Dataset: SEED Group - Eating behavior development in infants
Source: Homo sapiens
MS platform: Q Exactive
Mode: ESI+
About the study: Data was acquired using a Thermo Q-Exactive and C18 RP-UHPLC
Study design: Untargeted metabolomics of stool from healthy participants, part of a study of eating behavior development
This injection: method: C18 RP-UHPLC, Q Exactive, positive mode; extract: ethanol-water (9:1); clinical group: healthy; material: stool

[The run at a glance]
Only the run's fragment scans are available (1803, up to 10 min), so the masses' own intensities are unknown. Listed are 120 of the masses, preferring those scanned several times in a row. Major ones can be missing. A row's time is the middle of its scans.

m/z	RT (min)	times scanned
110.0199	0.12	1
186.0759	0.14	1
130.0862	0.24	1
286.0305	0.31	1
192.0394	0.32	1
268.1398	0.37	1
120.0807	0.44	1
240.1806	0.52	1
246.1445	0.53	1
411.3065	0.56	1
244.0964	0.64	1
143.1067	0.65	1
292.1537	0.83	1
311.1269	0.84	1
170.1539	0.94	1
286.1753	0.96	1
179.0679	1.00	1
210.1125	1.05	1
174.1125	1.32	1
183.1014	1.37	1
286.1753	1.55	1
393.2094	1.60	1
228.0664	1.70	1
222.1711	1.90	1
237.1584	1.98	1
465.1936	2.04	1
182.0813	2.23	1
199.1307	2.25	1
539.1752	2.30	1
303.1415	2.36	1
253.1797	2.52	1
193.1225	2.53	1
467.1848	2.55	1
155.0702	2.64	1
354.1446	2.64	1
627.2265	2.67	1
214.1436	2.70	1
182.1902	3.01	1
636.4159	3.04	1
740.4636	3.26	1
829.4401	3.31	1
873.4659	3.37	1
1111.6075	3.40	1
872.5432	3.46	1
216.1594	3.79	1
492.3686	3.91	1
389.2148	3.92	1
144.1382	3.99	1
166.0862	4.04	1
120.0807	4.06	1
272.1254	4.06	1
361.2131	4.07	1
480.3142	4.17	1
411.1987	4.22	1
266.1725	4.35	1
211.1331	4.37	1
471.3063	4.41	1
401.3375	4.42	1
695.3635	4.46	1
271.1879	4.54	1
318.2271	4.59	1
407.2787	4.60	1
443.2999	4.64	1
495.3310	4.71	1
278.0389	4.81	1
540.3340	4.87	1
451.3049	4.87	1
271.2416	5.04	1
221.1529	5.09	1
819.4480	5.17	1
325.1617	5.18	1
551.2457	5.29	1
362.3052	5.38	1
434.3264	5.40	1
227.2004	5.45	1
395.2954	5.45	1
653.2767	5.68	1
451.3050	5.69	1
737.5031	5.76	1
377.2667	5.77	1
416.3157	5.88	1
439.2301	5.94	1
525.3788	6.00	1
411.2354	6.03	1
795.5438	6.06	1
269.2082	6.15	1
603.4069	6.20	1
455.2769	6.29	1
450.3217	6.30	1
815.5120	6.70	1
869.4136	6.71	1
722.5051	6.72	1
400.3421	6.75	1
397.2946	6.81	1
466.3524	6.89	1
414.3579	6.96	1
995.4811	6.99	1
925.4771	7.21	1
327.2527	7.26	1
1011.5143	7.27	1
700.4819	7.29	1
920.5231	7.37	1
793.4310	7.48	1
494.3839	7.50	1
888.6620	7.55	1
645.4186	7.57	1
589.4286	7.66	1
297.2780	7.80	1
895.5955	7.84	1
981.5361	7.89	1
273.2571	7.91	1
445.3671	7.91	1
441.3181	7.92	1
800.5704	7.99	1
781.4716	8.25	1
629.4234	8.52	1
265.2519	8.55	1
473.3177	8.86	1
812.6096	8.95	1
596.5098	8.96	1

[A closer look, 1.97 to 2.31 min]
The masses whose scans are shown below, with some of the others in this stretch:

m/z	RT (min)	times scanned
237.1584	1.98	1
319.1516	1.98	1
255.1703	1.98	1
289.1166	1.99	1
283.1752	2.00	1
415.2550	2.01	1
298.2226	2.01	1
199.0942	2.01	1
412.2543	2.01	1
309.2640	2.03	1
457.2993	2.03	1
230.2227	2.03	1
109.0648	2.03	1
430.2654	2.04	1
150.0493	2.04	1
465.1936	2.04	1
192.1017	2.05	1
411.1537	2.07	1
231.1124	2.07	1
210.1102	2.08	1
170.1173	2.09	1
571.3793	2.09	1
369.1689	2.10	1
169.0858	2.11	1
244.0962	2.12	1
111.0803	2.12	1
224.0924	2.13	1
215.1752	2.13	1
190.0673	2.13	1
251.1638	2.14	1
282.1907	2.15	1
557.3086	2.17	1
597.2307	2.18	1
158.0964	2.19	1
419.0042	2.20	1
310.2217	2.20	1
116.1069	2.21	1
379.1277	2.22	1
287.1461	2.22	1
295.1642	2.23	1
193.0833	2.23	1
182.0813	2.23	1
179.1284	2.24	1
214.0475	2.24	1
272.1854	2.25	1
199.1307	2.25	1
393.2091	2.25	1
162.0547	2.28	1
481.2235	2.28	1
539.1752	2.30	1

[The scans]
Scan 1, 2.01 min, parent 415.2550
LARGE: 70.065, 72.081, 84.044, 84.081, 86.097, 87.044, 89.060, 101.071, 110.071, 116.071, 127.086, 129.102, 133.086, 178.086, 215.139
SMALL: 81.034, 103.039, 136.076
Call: Likely formula C19H34N4O6 ([M+H]+, ion C19H35N4O6+). A better scan would help confirm this.
Annotated peaks: m/z 215.139 C10H19N2O3+; m/z 178.086 C10H12NO2+; m/z 136.076 C8H10NO+; m/z 133.086 C6H13O3+; m/z 129.102 C6H13N2O+; m/z 127.086 C6H11N2O+; m/z 116.071 C5H10NO2+; m/z 110.071 C5H8N3+; m/z 103.039 C4H7O3+; m/z 101.071 C4H9N2O+; m/z 89.060 C4H9O2+; m/z 87.044 C4H7O2+; m/z 86.097 C5H12N+; m/z 84.081 C5H10N+; m/z 84.044 C4H6NO+; m/z 81.034 C5H5O+; m/z 72.081 C4H10N+; m/z 70.065 C4H8N+

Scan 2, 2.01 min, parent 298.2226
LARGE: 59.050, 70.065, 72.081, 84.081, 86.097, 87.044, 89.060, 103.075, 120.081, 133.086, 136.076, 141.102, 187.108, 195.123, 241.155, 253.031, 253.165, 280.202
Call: Losses from the precursor: C2H7N to 253.165. Small ions: 89.060 C4H9O2+, 87.044 C4H7O2+, 86.097 C5H12N+, 84.081 C5H10N+, 72.081 C4H10N+, 70.065 C4H8N+, 59.050 C3H7O+. Often a marker: 89.060 (polyethylene glycol unit), 86.097 (leucine or isoleucine immonium), 84.081 (lysine or pipecolate immonium); isomers are possible. No formula scored well. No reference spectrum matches.

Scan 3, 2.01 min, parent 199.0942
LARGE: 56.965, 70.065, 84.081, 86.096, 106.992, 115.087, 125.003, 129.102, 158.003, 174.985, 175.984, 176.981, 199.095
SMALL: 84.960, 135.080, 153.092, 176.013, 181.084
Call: Losses from the precursor: H2O to 181.084. Small ions: 70.065 C4H8N+. Often a marker: 70.065 (proline immonium); isomers are possible. No formula scored well. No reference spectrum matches.

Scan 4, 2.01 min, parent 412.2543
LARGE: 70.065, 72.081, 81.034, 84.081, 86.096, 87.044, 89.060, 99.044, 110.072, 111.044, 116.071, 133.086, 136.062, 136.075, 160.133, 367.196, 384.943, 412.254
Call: Best ion formula, uncertain: C18H38NO9+. The call may need more than this one scan.
Annotated peaks: m/z 412.254 C18H38NO9+ (precursor); m/z 367.196 C16H31O9+; m/z 160.133 C8H18NO2+; m/z 133.086 C6H13O3+; m/z 111.044 C6H7O2+; m/z 99.044 C5H7O2+; m/z 89.060 C4H9O2+; m/z 87.044 C4H7O2+; m/z 81.034 C5H5O+

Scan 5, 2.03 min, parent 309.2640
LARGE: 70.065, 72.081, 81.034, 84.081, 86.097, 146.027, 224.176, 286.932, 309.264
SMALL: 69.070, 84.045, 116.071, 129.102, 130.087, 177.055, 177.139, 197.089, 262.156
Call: Small ions: 86.097 C5H12N+, 84.081 C5H10N+, 84.045 C4H6NO+, 81.034 C5H5O+, 72.081 C4H10N+, 70.065 C4H8N+, 69.070 C5H9+. Often a marker: 86.097 (leucine or isoleucine immonium), 84.081 (lysine or pipecolate immonium), 70.065 (proline immonium); isomers are possible. No formula scored well. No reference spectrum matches.

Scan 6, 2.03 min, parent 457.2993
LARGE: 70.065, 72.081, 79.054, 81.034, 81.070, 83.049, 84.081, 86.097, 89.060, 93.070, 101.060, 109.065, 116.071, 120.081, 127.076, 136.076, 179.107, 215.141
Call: Small ions: 127.076 C7H11O2+, 120.081 C8H10N+, 116.071 C5H10NO2+, 93.070 C7H9+, 89.060 C4H9O2+, 86.097 C5H12N+, 84.081 C5H10N+, 83.049 C5H7O+, 81.070 C6H9+, 81.034 C5H5O+, 79.054 C6H7+, 72.081 C4H10N+, 70.065 C4H8N+. Often a marker: 120.081 (phenylalanine immonium), 89.060 (polyethylene glycol unit), 86.097 (leucine or isoleucine immonium); isomers are possible. No formula scored well. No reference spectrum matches.

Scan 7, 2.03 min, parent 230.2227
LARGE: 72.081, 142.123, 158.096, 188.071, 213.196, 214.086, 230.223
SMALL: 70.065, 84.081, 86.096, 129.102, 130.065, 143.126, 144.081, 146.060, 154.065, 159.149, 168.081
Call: Likely formula C12H27N3O ([M+H]+, ion C12H28N3O+). Likely class: Carboximidic acids and derivatives.
Annotated peaks: m/z 230.223 C12H28N3O+ (precursor); m/z 213.196 C12H25N2O+; m/z 159.149 C8H19N2O+; m/z 142.123 C8H16NO+; m/z 129.102 C6H13N2O+; m/z 86.096 C5H12N+; m/z 84.081 C5H10N+; m/z 72.081 C4H10N+; m/z 70.065 C4H8N+

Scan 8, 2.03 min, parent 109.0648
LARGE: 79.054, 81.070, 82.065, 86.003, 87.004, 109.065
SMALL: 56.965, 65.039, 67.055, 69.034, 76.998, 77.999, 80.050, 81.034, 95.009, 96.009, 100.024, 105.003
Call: Likely formula C7H8O ([M+H]+, ion C7H9O+). A better scan would help confirm this.
Annotated peaks: m/z 109.065 C7H9O+ (precursor); m/z 81.070 C6H9+; m/z 81.034 C5H5O+; m/z 79.054 C6H7+; m/z 69.034 C4H5O+; m/z 67.055 C5H7+

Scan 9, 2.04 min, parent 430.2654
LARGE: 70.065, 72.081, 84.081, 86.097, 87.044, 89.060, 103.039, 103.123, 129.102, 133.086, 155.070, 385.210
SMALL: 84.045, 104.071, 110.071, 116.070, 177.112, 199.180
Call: Best ion formula, uncertain: C18H40NO10+. A better scan would help confirm this.
Annotated peaks: m/z 177.112 C8H17O4+; m/z 155.070 C8H11O3+; m/z 133.086 C6H13O3+; m/z 103.039 C4H7O3+; m/z 89.060 C4H9O2+; m/z 87.044 C4H7O2+

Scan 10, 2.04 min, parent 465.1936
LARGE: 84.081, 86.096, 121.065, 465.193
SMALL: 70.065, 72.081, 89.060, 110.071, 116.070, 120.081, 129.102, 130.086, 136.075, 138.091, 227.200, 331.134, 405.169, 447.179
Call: Small ions: 120.081 C8H10N+, 116.070 C5H10NO2+, 110.071 C5H8N3+, 89.060 C4H9O2+, 86.096 C5H12N+, 84.081 C5H10N+, 72.081 C4H10N+, 70.065 C4H8N+. Often a marker: 120.081 (phenylalanine immonium), 110.071 (histidine immonium), 89.060 (polyethylene glycol unit); isomers are possible. No formula scored well. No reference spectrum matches.

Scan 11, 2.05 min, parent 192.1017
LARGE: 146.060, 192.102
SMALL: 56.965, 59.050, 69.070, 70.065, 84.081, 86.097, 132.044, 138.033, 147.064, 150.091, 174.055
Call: The ion is C11H14NO2+.
Annotated peaks: m/z 192.102 C11H14NO2+ (precursor); m/z 146.060 C9H8NO+; m/z 59.050 C3H7O+

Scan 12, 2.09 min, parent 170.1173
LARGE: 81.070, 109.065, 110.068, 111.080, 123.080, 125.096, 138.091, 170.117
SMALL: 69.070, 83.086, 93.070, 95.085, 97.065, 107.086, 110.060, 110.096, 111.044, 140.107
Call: The ion is C9H16NO2+.
Annotated peaks: m/z 170.117 C9H16NO2+ (precursor); m/z 125.096 C8H13O+; m/z 123.080 C8H11O+; m/z 111.080 C7H11O+; m/z 111.044 C6H7O2+; m/z 109.065 C7H9O+; m/z 107.086 C8H11+; m/z 97.065 C6H9O+; m/z 95.085 C7H11+; m/z 93.070 C7H9+; m/z 83.086 C6H11+; m/z 81.070 C6H9+; m/z 69.070 C5H9+

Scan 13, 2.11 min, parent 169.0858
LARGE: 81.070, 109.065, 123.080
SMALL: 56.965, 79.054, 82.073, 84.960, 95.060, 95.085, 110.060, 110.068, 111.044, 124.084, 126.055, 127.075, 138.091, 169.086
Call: Likely formula C9H12O3 ([M+H]+, ion C9H13O3+).
Chance of each structure for C9H12O3 [M+H]+: 3-methyl-2-(3-oxobutyl)-2H-furan-5-one, CC(=O)CCC1OC(=O)C=C1C: 0.40; 3,5-dimethyl-5-(2-oxopropyl)furan-2-one, CC(=O)CC1(C)C=C(C)C(=O)O1: 0.10; CC(=O)CCC1=C(C)COC1=O (in silico): 0.05; something else: 0.45
Annotated peaks: m/z 169.086 C9H13O3+ (precursor); m/z 123.080 C8H11O+; m/z 111.044 C6H7O2+; m/z 109.065 C7H9O+; m/z 81.070 C6H9+; m/z 79.054 C6H7+

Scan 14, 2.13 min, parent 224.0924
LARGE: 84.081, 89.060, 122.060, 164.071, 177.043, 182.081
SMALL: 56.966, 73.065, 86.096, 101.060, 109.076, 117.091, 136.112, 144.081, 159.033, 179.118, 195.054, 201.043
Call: Best ion formula, uncertain: C11H14NO4+.
Annotated peaks: m/z 195.054 C9H9NO4+•; m/z 182.081 C9H12NO3+; m/z 164.071 C9H10NO2+; m/z 144.081 C10H10N+; m/z 136.112 C9H14N+; m/z 122.060 C7H8NO+; m/z 101.060 C5H9O2+; m/z 89.060 C4H9O2+; m/z 84.081 C5H10N+; m/z 73.065 C4H9O+

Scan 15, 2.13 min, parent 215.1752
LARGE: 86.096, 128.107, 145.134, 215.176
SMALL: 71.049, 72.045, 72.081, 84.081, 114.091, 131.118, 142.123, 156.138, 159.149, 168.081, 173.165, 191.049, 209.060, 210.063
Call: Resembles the [M+H]+ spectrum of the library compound (CCC(=O)NCCCCCNC(C)=O, m/z 201.1598); the precursor differs by +CH2. Likely C11H22N2O2, observed as [M+H]+. Reads as one more CH2 (methylated form or homolog). The scaffold is a hypothesis.
Annotated peaks: m/z 215.176 C11H23N2O2+ (precursor); m/z 173.165 C9H21N2O+; m/z 159.149 C8H19N2O+; m/z 156.138 C9H18NO+; m/z 145.134 C7H17N2O+; m/z 142.123 C8H16NO+; m/z 131.118 C6H15N2O+; m/z 128.107 C7H14NO+; m/z 114.091 C6H12NO+; m/z 86.096 C5H12N+; m/z 84.081 C5H10N+; m/z 72.081 C4H10N+; m/z 72.045 C3H6NO+; m/z 71.049 C4H7O+

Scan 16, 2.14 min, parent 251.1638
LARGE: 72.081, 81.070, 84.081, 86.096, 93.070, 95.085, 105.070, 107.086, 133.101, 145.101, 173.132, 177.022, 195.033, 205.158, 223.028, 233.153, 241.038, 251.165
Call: Losses from the precursor: H2O to 233.153, CH2O2 to 205.158. Small ions: 173.132 C13H17+, 145.101 C11H13+, 133.101 C10H13+, 107.086 C8H11+, 105.070 C8H9+, 95.085 C7H11+, 93.070 C7H9+, 86.096 C5H12N+, 84.081 C5H10N+, 81.070 C6H9+, 72.081 C4H10N+. Often a marker: 86.096 (leucine or isoleucine immonium), 84.081 (lysine or pipecolate immonium); isomers are possible. No formula scored well. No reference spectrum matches.

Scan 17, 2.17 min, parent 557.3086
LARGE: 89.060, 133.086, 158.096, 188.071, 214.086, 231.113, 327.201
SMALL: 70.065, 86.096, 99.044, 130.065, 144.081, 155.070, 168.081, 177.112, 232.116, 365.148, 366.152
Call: Small ions: 158.096 C11H12N+, 130.065 C9H8N+, 89.060 C4H9O2+, 70.065 C4H8N+. Often a marker: 89.060 (polyethylene glycol unit); isomers are possible. No formula scored well. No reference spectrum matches.

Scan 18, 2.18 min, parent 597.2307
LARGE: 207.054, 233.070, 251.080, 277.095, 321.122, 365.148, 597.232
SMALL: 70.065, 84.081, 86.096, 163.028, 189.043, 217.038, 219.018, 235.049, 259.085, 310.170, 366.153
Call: Small ions: 86.096 C5H12N+, 84.081 C5H10N+, 70.065 C4H8N+. No formula scored well. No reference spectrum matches.

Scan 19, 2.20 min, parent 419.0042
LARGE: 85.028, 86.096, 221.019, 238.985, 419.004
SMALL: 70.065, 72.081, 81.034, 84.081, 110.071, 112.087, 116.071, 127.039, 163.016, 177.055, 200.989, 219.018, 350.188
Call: Small ions: 116.071 C5H10NO2+, 86.096 C5H12N+, 85.028 C4H5O2+, 84.081 C5H10N+, 72.081 C4H10N+, 70.065 C4H8N+. Often a marker: 86.096 (leucine or isoleucine immonium), 84.081 (lysine or pipecolate immonium), 70.065 (proline immonium); isomers are possible. No formula scored well. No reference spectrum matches.

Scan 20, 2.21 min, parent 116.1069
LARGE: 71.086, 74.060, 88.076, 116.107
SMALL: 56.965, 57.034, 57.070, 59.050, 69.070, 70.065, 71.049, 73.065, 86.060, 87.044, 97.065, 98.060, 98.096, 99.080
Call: The ion is C6H14NO+. Likely class: Fatty Acyls.
Annotated peaks: m/z 116.107 C6H14NO+ (precursor); m/z 99.080 C6H11O+; m/z 98.096 C6H12N+; m/z 88.076 C4H10NO+; m/z 86.060 C4H8NO+; m/z 74.060 C3H8NO+; m/z 73.065 C4H9O+; m/z 71.086 C5H11+; m/z 71.049 C4H7O+; m/z 70.065 C4H8N+; m/z 69.070 C5H9+; m/z 59.050 C3H7O+; m/z 57.070 C4H9+; m/z 57.034 C3H5O+

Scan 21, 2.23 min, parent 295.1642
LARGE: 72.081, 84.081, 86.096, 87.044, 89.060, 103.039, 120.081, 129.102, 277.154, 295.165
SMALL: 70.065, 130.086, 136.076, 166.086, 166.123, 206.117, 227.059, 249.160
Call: Best ion formula, uncertain: C15H23N2O4+.
Annotated peaks: m/z 295.165 C15H23N2O4+ (precursor); m/z 277.154 C15H21N2O3+; m/z 249.160 C14H21N2O2+; m/z 206.117 C12H16NO2+; m/z 166.123 C10H16NO+; m/z 166.086 C9H12NO2+; m/z 136.076 C8H10NO+; m/z 130.086 C6H12NO2+; m/z 129.102 C6H13N2O+; m/z 120.081 C8H10N+; m/z 103.039 C4H7O3+; m/z 87.044 C4H7O2+; m/z 86.096 C5H12N+; m/z 84.081 C5H10N+; m/z 72.081 C4H10N+; m/z 70.065 C4H8N+

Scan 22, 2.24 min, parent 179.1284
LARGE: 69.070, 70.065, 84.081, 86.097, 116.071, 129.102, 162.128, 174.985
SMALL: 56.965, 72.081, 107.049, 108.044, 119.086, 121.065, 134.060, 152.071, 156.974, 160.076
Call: Small ions: 86.097 C5H12N+, 84.081 C5H10N+, 72.081 C4H10N+, 70.065 C4H8N+. Often a marker: 86.097 (leucine or isoleucine immonium), 84.081 (lysine or pipecolate immonium), 70.065 (proline immonium); isomers are possible. No formula scored well. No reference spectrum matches.

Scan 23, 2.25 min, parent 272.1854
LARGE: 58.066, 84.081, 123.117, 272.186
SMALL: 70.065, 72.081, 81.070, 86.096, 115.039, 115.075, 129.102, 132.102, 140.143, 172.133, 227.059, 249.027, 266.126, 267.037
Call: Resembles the [M+H]+ spectrum of 2,2,6,6-Tetramethyl-4-piperidinyl methacrylate (C=C(C)C(=O)OC1CC(C)(C)NC(C)(C)C1, m/z 226.1802); the precursor differs by +CH2O2. Likely C14H25NO4, observed as [M+H]+. The link is tentative.
Annotated peaks: m/z 272.186 C14H26NO4+ (precursor); m/z 140.143 C9H18N+; m/z 123.117 C9H15+; m/z 115.075 C6H11O2+; m/z 115.039 C5H7O3+; m/z 84.081 C5H10N+; m/z 81.070 C6H9+; m/z 58.066 C3H8N+

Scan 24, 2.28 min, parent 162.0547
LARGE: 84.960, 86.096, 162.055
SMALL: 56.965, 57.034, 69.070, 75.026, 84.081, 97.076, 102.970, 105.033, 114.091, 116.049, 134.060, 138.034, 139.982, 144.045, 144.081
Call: Best ion formula, uncertain: C9H8NO2+.

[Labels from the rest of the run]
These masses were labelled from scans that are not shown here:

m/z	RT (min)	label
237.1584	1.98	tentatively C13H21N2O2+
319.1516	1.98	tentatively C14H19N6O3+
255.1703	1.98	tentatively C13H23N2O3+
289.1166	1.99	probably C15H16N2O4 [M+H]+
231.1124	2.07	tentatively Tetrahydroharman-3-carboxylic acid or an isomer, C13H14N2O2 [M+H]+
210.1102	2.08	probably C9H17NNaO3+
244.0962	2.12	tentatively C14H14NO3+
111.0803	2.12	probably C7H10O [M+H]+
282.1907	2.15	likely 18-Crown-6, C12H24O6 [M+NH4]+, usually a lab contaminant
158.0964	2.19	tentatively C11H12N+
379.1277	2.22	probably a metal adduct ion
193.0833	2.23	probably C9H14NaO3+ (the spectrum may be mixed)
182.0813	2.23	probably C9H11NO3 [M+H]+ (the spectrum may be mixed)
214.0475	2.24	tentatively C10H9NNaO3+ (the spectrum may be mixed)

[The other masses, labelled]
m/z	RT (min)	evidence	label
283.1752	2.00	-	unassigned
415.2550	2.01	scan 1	probably C19H34N4O6 [M+H]+
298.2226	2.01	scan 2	unassigned
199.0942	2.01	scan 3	unassigned
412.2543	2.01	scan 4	tentatively C18H38NO9+
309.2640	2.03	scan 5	unassigned
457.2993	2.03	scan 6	unassigned
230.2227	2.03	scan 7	probably C12H27N3O [M+H]+
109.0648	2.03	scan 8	probably C7H8O [M+H]+
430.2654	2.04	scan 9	tentatively C18H40NO10+
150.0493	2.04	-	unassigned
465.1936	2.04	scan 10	unassigned
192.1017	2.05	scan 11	C11H14NO2+
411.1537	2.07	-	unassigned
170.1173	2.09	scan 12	C9H16NO2+
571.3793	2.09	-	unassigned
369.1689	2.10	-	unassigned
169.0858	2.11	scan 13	probably C9H12O3 [M+H]+
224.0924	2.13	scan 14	tentatively C11H14NO4+
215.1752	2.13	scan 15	probably C11H22N2O2 [M+H]+
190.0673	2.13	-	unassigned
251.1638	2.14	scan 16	unassigned
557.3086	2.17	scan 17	unassigned
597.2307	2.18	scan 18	unassigned
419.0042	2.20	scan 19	unassigned
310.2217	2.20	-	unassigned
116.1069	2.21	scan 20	C6H14NO+
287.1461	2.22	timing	probably [M+Na]+ of the molecule that gives 282.1907 (likely 18-Crown-6), usually a lab contaminant
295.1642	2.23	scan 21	tentatively C15H23N2O4+
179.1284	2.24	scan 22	unassigned
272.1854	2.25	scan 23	probably C14H25NO4 [M+H]+
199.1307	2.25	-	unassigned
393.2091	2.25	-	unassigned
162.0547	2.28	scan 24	tentatively C9H8NO2+
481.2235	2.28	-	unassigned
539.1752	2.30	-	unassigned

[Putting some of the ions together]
- At 2.15 min, 2 masses probably come from one molecule, likely 18-Crown-6 (C12H24O6), usually a lab contaminant: 282.1907 [M+NH4]+ and 287.1461 [M+Na]+.